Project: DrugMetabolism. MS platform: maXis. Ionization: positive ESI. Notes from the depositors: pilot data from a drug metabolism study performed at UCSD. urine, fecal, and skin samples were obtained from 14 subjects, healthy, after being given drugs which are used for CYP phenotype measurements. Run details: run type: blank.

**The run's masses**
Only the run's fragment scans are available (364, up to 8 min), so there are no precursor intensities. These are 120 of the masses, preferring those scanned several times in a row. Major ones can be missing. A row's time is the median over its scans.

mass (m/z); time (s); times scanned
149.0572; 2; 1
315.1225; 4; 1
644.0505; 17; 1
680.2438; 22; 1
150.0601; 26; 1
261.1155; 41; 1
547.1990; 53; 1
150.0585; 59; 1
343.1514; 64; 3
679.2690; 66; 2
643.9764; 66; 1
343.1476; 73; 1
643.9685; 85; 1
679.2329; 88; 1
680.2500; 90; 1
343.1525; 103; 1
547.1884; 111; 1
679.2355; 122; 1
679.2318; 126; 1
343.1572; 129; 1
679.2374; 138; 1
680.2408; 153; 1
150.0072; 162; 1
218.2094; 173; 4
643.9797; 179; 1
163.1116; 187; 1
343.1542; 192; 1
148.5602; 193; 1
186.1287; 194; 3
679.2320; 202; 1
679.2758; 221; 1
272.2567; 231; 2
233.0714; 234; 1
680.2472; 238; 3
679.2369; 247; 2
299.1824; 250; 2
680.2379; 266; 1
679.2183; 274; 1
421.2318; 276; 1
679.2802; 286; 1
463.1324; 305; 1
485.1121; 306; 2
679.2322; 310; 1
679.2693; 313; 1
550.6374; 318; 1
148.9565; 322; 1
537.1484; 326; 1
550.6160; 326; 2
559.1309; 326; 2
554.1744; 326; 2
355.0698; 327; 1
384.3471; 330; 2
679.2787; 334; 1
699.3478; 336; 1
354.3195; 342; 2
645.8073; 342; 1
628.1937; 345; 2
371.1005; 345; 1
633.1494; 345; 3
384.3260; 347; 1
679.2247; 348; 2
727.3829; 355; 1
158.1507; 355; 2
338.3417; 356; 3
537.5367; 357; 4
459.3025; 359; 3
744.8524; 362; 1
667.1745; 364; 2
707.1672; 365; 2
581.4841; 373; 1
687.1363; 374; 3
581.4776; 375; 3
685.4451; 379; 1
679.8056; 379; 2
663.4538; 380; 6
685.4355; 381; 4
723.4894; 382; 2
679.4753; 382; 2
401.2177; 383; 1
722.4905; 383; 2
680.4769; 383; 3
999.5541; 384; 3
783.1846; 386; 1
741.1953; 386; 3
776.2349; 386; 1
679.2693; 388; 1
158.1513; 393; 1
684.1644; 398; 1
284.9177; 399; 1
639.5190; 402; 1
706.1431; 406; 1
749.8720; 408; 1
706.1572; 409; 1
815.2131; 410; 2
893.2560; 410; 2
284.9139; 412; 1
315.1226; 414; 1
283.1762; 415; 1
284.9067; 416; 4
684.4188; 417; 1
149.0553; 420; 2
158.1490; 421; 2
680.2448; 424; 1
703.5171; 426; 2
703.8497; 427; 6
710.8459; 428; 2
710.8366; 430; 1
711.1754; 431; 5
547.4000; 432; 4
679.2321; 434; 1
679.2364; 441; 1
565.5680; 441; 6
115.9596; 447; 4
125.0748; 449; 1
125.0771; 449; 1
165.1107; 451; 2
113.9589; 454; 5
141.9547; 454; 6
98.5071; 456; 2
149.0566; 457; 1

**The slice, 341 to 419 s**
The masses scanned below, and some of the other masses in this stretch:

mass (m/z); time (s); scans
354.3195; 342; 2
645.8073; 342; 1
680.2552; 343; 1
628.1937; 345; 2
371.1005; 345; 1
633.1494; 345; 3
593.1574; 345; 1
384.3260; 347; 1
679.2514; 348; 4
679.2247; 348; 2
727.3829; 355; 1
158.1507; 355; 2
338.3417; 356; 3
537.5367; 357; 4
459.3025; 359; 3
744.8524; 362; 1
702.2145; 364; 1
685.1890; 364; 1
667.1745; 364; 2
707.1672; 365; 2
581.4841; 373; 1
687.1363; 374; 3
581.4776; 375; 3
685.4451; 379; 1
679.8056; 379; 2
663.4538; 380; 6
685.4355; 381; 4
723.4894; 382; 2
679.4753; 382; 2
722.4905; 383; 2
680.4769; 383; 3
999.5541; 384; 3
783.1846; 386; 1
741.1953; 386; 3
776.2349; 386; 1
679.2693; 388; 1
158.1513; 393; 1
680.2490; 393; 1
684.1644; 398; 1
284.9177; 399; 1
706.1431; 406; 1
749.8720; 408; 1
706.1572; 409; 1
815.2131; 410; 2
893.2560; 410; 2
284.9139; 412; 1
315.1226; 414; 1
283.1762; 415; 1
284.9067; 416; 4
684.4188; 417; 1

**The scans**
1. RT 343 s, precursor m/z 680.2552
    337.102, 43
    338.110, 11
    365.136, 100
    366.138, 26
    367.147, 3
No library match. Tentative formulas, best first: C32H42NO15+, score 0.24.

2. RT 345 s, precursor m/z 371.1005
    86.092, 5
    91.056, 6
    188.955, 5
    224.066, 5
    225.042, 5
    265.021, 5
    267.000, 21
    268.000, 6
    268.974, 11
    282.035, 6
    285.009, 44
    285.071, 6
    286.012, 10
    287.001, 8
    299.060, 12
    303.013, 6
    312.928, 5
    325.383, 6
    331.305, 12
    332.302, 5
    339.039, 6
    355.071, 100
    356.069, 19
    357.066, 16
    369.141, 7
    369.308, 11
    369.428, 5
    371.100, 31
Likely siloxane background ion. (p = 0.95)

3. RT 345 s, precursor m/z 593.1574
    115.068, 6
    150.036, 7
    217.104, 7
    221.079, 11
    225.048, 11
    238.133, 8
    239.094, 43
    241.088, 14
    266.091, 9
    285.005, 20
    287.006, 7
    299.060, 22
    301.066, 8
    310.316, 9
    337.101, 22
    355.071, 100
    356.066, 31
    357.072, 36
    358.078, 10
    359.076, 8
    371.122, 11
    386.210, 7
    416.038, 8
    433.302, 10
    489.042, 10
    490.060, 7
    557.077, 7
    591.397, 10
Likely siloxane background ion. A better scan would help confirm this. (p = 0.93)

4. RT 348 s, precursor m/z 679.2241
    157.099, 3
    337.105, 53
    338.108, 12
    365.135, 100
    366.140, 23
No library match. Tentative formulas, best first: C32H39O16+, score 0.60. Top candidate: [M+H]+ of C32H38O16. Assuming C32H39O16+: assigned product ions: 365.135 C22H21O5+, 337.105 C20H17O5+.

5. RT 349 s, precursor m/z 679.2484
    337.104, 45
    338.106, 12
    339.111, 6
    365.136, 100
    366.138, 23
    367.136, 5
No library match. Tentative formulas, best first: C33H40N2NaO12+, score 0.16.

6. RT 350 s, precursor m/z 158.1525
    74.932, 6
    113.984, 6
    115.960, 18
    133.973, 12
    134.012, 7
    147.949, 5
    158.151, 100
Likely inorganic or metal-containing ion. A better scan would help confirm this. (p = 0.55)

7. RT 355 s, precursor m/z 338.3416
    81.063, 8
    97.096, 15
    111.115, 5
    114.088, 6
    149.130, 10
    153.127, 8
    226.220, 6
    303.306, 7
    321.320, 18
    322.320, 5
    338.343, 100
Ion formula C22H44NO+; adduct and structure open.

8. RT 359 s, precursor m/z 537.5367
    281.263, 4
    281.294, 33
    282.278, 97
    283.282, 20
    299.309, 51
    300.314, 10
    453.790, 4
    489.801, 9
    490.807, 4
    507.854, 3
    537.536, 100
[M+H]+ of C34H68N2O2; a weak lead is N-[2-(hexadecanoylamino)ethyl]hexadecanamide, CCCCCCCCCCCCCCCC(=O)NCCNC(=O)CCCCCCCCCCCCCCC or something close to it. (p = 0.63). Likely class: Fatty Acyls. A better scan would help confirm this.
Peaks: 281.294 C18H37N2+; 282.278 C18H36NO+; 537.536 precursor

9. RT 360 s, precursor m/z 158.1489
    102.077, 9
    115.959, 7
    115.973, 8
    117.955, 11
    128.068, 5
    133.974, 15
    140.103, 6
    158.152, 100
Likely inorganic or metal-containing ion. A better scan would help confirm this. (p = 0.70)

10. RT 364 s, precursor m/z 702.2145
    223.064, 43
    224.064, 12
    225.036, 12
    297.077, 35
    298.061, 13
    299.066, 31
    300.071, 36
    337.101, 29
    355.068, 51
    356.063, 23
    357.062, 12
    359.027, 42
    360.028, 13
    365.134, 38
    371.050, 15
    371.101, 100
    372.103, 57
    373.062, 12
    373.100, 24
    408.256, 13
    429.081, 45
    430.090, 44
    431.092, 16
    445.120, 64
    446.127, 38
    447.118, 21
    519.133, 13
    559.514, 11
Likely siloxane background ion. (p = 0.95)

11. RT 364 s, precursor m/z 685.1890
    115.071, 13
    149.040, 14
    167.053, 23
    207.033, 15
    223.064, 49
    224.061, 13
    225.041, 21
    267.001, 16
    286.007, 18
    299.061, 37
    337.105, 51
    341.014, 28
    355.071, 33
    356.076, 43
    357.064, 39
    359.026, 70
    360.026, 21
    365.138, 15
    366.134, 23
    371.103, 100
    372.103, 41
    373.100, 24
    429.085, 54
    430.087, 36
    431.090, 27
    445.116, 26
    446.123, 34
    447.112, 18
Likely siloxane background ion. (p = 0.95)

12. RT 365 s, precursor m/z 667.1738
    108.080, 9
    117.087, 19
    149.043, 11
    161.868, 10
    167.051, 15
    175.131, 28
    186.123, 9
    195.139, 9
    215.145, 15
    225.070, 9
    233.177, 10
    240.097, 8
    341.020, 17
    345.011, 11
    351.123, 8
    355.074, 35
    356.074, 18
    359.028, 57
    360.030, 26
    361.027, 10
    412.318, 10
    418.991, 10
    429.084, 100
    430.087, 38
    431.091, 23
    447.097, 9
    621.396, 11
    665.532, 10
Likely siloxane background ion. A better scan would help confirm this. (p = 0.93)

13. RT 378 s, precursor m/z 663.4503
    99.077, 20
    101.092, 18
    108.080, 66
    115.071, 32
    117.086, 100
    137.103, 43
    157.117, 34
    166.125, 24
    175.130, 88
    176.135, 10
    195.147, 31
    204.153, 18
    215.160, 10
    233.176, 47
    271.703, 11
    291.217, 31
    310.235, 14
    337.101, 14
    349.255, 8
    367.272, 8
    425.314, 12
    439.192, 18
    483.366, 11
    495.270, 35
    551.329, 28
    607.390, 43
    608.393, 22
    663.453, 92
Ion formula C42H64O4P+; adduct and structure open. A better scan would help confirm this. Some main peaks are unassigned, so the spectrum may be mixed.

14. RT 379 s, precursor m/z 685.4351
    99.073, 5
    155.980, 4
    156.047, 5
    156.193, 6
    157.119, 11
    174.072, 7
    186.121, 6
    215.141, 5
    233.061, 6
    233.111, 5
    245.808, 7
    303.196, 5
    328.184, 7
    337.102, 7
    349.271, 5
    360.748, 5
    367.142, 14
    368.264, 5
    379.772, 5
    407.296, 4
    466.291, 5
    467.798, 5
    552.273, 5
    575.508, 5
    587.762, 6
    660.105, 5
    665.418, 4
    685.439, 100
Ion formula C42H63NaO4P+; adduct and structure open. Another ion of the same compound would help confirm this.

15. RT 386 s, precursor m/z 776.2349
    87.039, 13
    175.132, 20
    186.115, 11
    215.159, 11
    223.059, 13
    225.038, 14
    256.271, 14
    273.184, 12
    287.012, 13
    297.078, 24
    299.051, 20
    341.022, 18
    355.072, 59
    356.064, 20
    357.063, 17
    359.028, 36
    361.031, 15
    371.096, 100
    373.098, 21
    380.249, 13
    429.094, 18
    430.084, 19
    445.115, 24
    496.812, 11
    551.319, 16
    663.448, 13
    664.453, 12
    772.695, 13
Likely siloxane background ion. A better scan would help confirm this. (p = 0.93)

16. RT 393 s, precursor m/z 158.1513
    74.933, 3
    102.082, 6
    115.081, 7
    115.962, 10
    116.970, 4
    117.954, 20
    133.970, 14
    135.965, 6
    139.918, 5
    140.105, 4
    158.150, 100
Likely inorganic or metal-containing ion. (p = 0.80)

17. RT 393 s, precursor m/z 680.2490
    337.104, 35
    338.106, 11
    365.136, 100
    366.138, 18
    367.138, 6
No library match. Tentative formulas, best first: C39H38NO10+, score 0.29.

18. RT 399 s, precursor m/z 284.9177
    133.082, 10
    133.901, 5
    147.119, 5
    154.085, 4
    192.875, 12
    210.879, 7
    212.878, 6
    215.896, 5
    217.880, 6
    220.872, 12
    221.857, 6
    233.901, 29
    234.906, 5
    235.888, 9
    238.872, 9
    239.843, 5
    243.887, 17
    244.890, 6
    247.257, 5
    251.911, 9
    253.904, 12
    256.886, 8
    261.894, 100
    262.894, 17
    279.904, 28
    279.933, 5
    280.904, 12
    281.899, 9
Likely inorganic or metal-containing ion. (p = 0.80)

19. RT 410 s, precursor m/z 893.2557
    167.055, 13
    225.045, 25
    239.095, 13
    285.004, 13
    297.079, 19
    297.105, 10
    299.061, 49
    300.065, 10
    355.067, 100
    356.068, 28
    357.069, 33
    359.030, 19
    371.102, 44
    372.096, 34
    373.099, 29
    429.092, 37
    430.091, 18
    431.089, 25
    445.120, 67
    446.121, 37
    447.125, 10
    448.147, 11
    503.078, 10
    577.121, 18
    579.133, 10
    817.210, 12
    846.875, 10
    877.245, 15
Likely siloxane background ion. A better scan would help confirm this. (p = 0.93)

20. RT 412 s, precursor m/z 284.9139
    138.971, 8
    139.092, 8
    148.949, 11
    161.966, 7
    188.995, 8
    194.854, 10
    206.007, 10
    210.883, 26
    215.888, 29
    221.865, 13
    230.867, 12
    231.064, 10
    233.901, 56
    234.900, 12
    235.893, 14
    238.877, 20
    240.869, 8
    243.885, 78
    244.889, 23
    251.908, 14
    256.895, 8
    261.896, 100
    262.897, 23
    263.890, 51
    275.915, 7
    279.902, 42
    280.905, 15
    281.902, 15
Likely inorganic or metal-containing ion. A better scan would help confirm this. (p = 0.78)

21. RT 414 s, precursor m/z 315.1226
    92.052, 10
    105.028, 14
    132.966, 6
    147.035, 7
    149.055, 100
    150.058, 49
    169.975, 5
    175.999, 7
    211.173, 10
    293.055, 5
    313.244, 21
Tentative composition C18H19O5+. A better scan would help confirm this. Some main peaks are unassigned, so the spectrum may be mixed.

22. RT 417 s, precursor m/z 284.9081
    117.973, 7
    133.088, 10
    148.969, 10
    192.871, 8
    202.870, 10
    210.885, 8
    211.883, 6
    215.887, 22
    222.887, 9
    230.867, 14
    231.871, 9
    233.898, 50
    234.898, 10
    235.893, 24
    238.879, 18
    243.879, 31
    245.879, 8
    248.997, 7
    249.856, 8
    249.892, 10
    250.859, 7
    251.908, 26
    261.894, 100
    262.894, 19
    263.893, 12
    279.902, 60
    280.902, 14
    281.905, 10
Likely inorganic or metal-containing ion. (p = 0.80)

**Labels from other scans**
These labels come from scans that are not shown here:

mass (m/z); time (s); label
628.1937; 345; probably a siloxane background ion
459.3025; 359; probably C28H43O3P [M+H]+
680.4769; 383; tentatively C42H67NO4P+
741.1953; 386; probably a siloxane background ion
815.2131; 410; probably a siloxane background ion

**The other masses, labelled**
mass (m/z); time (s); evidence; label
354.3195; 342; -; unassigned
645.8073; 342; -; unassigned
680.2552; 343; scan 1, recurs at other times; unassigned (perhaps background, or a peak's tail)
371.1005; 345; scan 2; probably a siloxane background ion
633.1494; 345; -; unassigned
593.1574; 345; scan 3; probably a siloxane background ion
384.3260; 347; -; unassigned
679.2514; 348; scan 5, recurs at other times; unassigned (perhaps background, or a peak's tail)
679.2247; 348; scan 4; unassigned
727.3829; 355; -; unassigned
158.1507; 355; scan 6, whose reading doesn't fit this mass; unassigned
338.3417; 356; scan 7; probably C22H44NO+
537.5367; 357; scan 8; tentatively N-[2-(hexadecanoylamino)ethyl]hexadecanamide or an isomer, C34H68N2O2 [M+H]+, usually a lab contaminant
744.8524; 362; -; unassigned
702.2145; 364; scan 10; probably a siloxane background ion
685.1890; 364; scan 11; probably a siloxane background ion
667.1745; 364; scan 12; probably a siloxane background ion
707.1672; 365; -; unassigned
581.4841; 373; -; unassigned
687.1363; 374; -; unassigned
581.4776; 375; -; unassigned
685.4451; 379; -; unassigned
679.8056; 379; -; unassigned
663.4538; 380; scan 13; probably C42H64O4P+ (the spectrum may be mixed)
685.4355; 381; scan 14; probably C42H63NaO4P+
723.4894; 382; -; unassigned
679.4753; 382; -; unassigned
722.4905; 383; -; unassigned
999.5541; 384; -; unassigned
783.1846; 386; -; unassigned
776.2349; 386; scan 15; probably a siloxane background ion
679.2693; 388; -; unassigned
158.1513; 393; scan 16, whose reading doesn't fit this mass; unassigned
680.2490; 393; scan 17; unassigned
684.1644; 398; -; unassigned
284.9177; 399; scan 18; probably an inorganic or metal-containing ion
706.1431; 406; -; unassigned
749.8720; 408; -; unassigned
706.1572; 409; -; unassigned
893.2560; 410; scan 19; probably a siloxane background ion
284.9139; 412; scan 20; probably an inorganic or metal-containing ion
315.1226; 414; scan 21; tentatively C18H19O5+ (the spectrum may be mixed)
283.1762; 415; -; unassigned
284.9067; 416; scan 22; probably an inorganic or metal-containing ion
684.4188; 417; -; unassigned